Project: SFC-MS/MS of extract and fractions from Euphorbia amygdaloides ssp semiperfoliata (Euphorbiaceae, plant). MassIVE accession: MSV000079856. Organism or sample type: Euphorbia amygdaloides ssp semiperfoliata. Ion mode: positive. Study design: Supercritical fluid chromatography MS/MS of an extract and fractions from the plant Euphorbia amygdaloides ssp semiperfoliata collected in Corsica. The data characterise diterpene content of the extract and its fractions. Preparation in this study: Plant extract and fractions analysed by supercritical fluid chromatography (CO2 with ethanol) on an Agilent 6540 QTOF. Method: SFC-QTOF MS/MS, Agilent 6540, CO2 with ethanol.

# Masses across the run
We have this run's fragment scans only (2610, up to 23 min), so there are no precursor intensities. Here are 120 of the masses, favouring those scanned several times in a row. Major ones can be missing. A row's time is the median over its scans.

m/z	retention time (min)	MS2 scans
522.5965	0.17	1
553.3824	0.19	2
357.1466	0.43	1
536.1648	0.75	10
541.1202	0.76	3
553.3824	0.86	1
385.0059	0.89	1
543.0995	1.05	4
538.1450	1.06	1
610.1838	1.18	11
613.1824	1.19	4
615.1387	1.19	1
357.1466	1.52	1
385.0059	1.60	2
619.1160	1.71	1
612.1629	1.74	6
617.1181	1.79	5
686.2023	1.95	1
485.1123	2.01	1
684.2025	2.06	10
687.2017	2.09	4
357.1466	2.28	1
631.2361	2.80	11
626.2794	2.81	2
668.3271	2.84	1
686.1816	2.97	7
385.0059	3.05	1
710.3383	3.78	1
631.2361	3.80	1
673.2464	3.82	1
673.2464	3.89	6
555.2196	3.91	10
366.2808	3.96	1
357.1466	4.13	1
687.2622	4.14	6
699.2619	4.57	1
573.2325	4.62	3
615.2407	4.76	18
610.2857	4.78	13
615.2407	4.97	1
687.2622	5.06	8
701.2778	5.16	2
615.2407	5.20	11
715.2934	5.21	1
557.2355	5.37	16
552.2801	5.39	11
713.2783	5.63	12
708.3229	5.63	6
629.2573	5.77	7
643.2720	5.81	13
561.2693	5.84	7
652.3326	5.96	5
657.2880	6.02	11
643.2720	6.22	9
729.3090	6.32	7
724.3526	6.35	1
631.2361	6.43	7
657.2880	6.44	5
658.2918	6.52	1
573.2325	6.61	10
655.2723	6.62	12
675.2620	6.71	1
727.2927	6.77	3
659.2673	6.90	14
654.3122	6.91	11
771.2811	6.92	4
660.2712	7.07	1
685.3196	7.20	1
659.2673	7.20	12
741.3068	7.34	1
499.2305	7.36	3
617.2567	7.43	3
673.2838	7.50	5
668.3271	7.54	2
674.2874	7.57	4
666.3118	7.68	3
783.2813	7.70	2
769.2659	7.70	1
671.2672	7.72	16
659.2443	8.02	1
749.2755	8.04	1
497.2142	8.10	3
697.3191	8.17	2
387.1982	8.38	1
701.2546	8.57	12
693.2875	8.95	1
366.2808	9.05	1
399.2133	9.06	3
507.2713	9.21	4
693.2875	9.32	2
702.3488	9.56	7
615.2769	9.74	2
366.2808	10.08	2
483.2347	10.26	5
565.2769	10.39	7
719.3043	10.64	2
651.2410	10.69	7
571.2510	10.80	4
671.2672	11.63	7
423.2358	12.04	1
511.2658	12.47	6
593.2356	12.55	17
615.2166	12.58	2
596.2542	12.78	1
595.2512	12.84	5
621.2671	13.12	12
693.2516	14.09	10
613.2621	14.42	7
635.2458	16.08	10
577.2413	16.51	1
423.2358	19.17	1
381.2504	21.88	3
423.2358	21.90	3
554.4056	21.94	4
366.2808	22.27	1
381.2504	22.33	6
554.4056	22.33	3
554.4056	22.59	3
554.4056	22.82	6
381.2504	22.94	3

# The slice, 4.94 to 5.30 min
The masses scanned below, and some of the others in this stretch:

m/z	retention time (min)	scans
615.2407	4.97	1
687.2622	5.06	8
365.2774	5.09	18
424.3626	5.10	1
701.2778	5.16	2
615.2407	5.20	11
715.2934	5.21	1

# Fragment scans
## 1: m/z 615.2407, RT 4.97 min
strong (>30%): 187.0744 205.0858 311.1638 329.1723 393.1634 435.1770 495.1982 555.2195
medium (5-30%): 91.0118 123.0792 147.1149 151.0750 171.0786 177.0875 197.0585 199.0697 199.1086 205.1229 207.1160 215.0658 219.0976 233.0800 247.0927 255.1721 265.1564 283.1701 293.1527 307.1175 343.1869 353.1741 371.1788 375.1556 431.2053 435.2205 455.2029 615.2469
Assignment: C30H40NaO12+; most likely C30H40O12 as [M+Na]+. No structure assigned.
Possible structures for C30H40O12 [M+Na]+ (probability):
- Esulatin B, C=C1C(OC(C)=O)CC(=O)C(C)(C)C=CC(C)C(=O)C2(OC(C)=O)CC(C)(OC(C)=O)C(OC(C)=O)C2C1OC(C)=O, p=0.09
- C=C1C(OC(C)=O)C(OC(C)=O)C(=O)C(C)(C)C=CC(C)C(=O)C2(OC(C)=O)CC(C)C(OC(C)=O)C2C1OC(C)=O, p=0.04
- other, p=0.87
Peak assignments:
- 151.0750 C9H11O2+
- 171.0786 C10H12NaO+
- 177.0875 C9H14NaO2+
- 199.1086 C12H16NaO+
- 205.0858 C12H13O3+
- 205.1229 C13H17O2+
- 215.0658 C11H12NaO3+
- 219.0976 C11H16NaO3+
- 247.0927 C12H16NaO4+
- 283.1701 C19H23O2+
- 343.1869 C19H28NaO4+
- 375.1556 C22H24NaO4+
- 393.1634 C22H26NaO5+
- 435.1770 C24H28NaO6+
- 555.2195 C28H36NaO10+
- 615.2469 precursor

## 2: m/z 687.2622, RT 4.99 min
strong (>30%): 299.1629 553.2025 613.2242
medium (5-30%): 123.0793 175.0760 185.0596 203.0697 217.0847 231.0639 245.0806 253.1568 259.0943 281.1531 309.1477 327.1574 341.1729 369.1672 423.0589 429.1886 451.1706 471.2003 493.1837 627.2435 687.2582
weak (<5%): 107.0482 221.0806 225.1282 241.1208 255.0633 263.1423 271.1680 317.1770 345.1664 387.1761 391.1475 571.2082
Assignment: C33H44NaO14+; most likely C33H44O14 as [M+Na]+. No structure assigned.
Peak assignments:
- 175.0760 C11H11O2+
- 185.0596 C12H9O2+
- 225.1282 C16H17O+
- 387.1761 C20H28NaO6+
- 391.1475 C13H27O13+
- 423.0589 C18H15O12+
- 451.1706 C24H28NaO7+
- 493.1837 C26H30NaO8+
- 687.2582 precursor

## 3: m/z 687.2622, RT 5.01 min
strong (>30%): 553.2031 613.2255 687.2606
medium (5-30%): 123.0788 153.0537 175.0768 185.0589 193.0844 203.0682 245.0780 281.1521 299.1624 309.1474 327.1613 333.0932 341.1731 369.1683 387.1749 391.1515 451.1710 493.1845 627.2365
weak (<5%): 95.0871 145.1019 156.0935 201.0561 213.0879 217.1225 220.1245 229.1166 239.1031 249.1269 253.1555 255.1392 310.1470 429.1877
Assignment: C33H44NaO14+; most likely C33H44O14 as [M+Na]+. No structure assigned.
Peak assignments:
- 123.0788 C6H12NaO+
- 175.0768 C11H11O2+
- 203.0682 C10H12NaO3+
- 213.0879 C12H14NaO2+
- 239.1031 C14H16NaO2+
- 245.0780 C12H14NaO4+
- 253.1555 C16H22NaO+
- 327.1613 C20H23O4+
- 387.1749 C20H28NaO6+
- 627.2365 C31H40NaO12+
- 687.2606 precursor

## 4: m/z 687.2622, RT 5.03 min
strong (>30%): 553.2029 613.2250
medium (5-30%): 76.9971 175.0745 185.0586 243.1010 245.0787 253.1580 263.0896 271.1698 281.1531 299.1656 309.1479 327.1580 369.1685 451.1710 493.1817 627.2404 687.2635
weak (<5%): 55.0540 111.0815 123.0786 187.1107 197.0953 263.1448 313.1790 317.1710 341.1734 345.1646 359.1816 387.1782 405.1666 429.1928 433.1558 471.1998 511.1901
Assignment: C33H44NaO14+; most likely C33H44O14 as [M+Na]+. No structure assigned.
Peak assignments:
- 55.0540 C4H7+
- 123.0786 C6H12NaO+
- 263.1448 C19H19O+
- 271.1698 C18H23O2+
- 299.1656 C19H23O3+
- 493.1817 C26H30NaO8+
- 627.2404 C31H40NaO12+
- 687.2635 precursor

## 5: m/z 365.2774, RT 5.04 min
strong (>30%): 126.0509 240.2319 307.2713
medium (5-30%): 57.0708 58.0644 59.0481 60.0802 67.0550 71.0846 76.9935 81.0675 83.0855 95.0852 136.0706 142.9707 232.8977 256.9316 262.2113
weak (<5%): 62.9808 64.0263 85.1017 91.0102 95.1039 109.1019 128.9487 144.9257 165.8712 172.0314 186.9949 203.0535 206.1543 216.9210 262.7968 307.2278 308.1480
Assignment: [M+Na]+ of C19H38N2O3; probably Lauramidopropyl betaine, CCCCCCCCCCCC(=O)NCCC[N+](C)(C)CC(=O)[O-] or a near isomer. Class: Carboxylic acids and derivatives.
Peak assignments:
- 57.0708 C4H9+
- 58.0644 C3H8N+
- 59.0481 C3H7O+
- 60.0802 C3H10N+
- 67.0550 C5H7+
- 71.0846 C5H11+
- 83.0855 C6H11+
- 95.0852 C7H11+
- 109.1019 C8H13+
- 240.2319 C15H30NO+
- 307.2713 C17H36N2NaO+

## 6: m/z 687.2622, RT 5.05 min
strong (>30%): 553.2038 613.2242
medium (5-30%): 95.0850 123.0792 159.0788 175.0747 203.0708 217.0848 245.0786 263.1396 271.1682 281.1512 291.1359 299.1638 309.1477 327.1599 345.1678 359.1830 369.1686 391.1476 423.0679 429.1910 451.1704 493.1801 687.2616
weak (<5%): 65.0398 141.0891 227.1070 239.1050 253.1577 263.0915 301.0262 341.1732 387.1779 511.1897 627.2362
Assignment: C33H44NaO14+; most likely C33H44O14 as [M+Na]+. No structure assigned.
Peak assignments:
- 65.0398 C5H5+
- 95.0850 C7H11+
- 141.0891 C6H14NaO2+
- 159.0788 C9H12NaO+
- 203.0708 C12H11O3+
- 227.1070 C15H15O2+
- 263.1396 C17H20NaO+
- 391.1476 C13H27O13+
- 423.0679 C20H16NaO9+
- 451.1704 C24H28NaO7+
- 493.1801 C26H30NaO8+
- 511.1897 C26H32NaO9+
- 627.2362 C31H40NaO12+
- 687.2616 precursor

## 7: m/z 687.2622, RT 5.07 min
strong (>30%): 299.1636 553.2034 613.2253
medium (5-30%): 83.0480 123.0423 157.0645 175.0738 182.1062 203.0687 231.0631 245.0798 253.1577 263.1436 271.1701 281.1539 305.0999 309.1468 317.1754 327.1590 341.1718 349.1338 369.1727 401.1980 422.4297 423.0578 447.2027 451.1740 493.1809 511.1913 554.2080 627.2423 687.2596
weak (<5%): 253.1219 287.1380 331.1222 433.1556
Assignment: C33H44NaO14+; most likely C33H44O14 as [M+Na]+. No structure assigned.
Peak assignments:
- 123.0423 C5H8NaO2+
- 157.0645 C11H9O+
- 263.1436 C19H19O+
- 271.1701 C18H23O2+
- 287.1380 C19H20NaO+
- 331.1222 C11H23O11+
- 349.1338 C11H25O12+
- 423.0578 C18H15O12+
- 433.1556 C15H29O14+
- 493.1809 C26H30NaO8+
- 627.2423 C31H40NaO12+
- 687.2596 precursor

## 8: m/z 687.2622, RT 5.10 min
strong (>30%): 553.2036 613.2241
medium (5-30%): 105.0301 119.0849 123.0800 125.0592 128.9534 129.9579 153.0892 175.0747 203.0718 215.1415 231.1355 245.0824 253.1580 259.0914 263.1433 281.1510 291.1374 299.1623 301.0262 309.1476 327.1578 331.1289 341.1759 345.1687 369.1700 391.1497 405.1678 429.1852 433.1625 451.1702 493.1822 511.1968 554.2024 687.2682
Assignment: C33H44NaO14+; most likely C33H44O14 as [M+Na]+. No structure assigned.
Peak assignments:
- 105.0301 C5H6NaO+
- 119.0849 C9H11+
- 123.0800 C8H11O+
- 125.0592 C7H9O2+
- 153.0892 C7H14NaO2+
- 175.0747 C11H11O2+
- 203.0718 C12H11O3+
- 231.1355 C13H20NaO2+
- 245.0824 C14H13O4+
- 263.1433 C19H19O+
- 331.1289 C20H20NaO3+
- 341.1759 C21H25O4+
- 391.1497 C22H24NaO5+
- 429.1852 C22H30NaO7+
- 433.1625 C24H26NaO6+
- 451.1702 C24H28NaO7+
- 493.1822 C26H30NaO8+
- 687.2682 precursor

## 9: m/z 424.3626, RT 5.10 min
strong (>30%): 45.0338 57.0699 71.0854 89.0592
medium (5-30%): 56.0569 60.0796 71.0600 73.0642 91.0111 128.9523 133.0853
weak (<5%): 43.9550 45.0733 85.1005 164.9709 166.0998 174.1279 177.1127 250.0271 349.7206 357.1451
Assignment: Laureth-5, CCCCCCCCCCCCOCCOCCOCCOCCOCCO or a close isomer (C22H46O6, [M+NH4]+). Class: Organooxygen compounds.
Possible structures for C22H46O6 [M+NH4]+ (probability):
- Laureth-5, CCCCCCCCCCCCOCCOCCOCCOCCOCCO, p=0.37
- other, p=0.63
Peak assignments:
- 45.0338 C2H5O+
- 57.0699 C4H9+
- 71.0854 C5H11+
- 73.0642 C4H9O+

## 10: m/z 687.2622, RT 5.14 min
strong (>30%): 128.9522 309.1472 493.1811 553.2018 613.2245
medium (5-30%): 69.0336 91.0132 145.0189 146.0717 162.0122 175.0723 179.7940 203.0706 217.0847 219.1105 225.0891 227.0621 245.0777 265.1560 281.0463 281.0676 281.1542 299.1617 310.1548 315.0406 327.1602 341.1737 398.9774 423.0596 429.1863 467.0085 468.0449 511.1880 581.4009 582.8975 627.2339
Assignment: Best ion formula, uncertain: C33H44NaO14+.
Peak assignments:
- 69.0336 C4H5O+
- 175.0723 C9H12NaO2+
- 203.0706 C12H11O3+
- 245.0777 C12H14NaO4+
- 265.1560 C17H22NaO+
- 281.0676 C13H13O7+
- 281.1542 C19H21O2+
- 327.1602 C20H23O4+
- 398.9774 C12H8NaO14+
- 423.0596 C18H15O12+
- 429.1863 C22H30NaO7+
- 493.1811 C26H30NaO8+

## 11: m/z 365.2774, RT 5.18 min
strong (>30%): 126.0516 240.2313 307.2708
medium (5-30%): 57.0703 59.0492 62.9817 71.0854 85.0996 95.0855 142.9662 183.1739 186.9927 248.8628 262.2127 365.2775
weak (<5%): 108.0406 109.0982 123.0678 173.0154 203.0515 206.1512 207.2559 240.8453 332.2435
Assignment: [M+Na]+ of C19H38N2O3; probably Lauramidopropyl betaine, CCCCCCCCCCCC(=O)NCCC[N+](C)(C)CC(=O)[O-] or a near isomer. Class: Carboxylic acids and derivatives.
Possible structures for C19H38N2O3 [M+Na]+ (probability):
- Lauramidopropyl betaine, CCCCCCCCCCCC(=O)NCCC[N+](C)(C)CC(=O)[O-], p=0.45
- other, p=0.55
Peak assignments:
- 57.0703 C4H9+
- 59.0492 C3H7O+
- 71.0854 C5H11+
- 85.0996 C6H13+
- 95.0855 C7H11+
- 126.0516 C4H9NNaO2+
- 183.1739 C12H23O+
- 240.2313 C15H30NO+
- 262.2127 C15H29NNaO+
- 307.2708 C17H36N2NaO+
- 365.2775 precursor

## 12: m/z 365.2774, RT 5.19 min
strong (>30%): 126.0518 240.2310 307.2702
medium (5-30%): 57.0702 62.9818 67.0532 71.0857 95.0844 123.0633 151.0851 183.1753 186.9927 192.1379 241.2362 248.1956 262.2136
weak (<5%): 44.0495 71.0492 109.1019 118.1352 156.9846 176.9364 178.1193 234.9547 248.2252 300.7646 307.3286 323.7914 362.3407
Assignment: [M+Na]+ of C19H38N2O3; probably Lauramidopropyl betaine, CCCCCCCCCCCC(=O)NCCC[N+](C)(C)CC(=O)[O-] or a near isomer. Class: Carboxylic acids and derivatives.
Peak assignments:
- 57.0702 C4H9+
- 71.0857 C5H11+
- 126.0518 C4H9NNaO2+
- 183.1753 C12H23O+
- 192.1379 C12H18NO+
- 240.2310 C15H30NO+
- 262.2136 C15H29NNaO+
- 307.2702 C17H36N2NaO+

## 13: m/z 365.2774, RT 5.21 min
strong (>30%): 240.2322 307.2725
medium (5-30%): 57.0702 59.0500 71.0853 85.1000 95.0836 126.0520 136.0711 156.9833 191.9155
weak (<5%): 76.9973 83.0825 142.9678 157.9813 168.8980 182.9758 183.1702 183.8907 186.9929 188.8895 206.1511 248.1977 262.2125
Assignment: [M+Na]+ of C19H38N2O3; probably Lauramidopropyl betaine, CCCCCCCCCCCC(=O)NCCC[N+](C)(C)CC(=O)[O-] or a near isomer. Class: Carboxylic acids and derivatives.
Peak assignments:
- 57.0702 C4H9+
- 59.0500 C3H7O+
- 71.0853 C5H11+
- 85.1000 C6H13+
- 126.0520 C4H9NNaO2+
- 240.2322 C15H30NO+

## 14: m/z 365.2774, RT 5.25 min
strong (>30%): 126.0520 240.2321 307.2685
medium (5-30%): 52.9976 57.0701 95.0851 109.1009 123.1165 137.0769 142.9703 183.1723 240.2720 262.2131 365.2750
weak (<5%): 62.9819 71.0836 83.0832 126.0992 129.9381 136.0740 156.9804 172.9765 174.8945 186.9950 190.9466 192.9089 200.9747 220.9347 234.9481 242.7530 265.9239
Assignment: [M+Na]+ of C19H38N2O3; probably Lauramidopropyl betaine, CCCCCCCCCCCC(=O)NCCC[N+](C)(C)CC(=O)[O-] or a near isomer.
Peak assignments:
- 57.0701 C4H9+
- 95.0851 C7H11+
- 109.1009 C8H13+
- 123.1165 C9H15+
- 126.0520 C4H9NNaO2+
- 136.0740 C6H11NNaO+
- 240.2321 C15H30NO+
- 262.2131 C15H29NNaO+
- 365.2750 precursor

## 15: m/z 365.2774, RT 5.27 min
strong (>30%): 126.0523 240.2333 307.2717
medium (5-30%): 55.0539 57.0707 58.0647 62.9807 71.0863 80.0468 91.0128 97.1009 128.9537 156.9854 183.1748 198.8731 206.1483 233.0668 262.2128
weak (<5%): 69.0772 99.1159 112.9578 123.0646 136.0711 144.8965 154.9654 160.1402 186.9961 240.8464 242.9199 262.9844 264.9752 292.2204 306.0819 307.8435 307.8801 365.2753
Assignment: [M+Na]+ of C19H38N2O3; probably Lauramidopropyl betaine, CCCCCCCCCCCC(=O)NCCC[N+](C)(C)CC(=O)[O-] or a near isomer. Class: Carboxylic acids and derivatives.
Peak assignments:
- 55.0539 C4H7+
- 57.0707 C4H9+
- 58.0647 C3H8N+
- 71.0863 C5H11+
- 80.0468 C3H7NNa+
- 97.1009 C7H13+
- 126.0523 C4H9NNaO2+
- 183.1748 C12H23O+
- 240.2333 C15H30NO+
- 262.2128 C15H29NNaO+
- 365.2753 precursor

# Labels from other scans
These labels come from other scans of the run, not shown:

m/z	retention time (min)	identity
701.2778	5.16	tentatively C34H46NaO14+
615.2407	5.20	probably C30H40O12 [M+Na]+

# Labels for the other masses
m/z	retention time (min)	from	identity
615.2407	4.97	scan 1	probably C30H40O12 [M+Na]+
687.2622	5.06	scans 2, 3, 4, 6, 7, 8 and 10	probably C33H44O14 [M+Na]+
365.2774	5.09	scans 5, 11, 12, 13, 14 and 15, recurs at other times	likely Lauramidopropyl betaine or an isomer, C19H38N2O3 [M+Na]+, usually a lab contaminant (perhaps background, or a peak's tail)
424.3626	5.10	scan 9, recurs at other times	Laureth-5 or an isomer, C22H46O6 [M+NH4]+, usually a lab contaminant (perhaps background, or a peak's tail)
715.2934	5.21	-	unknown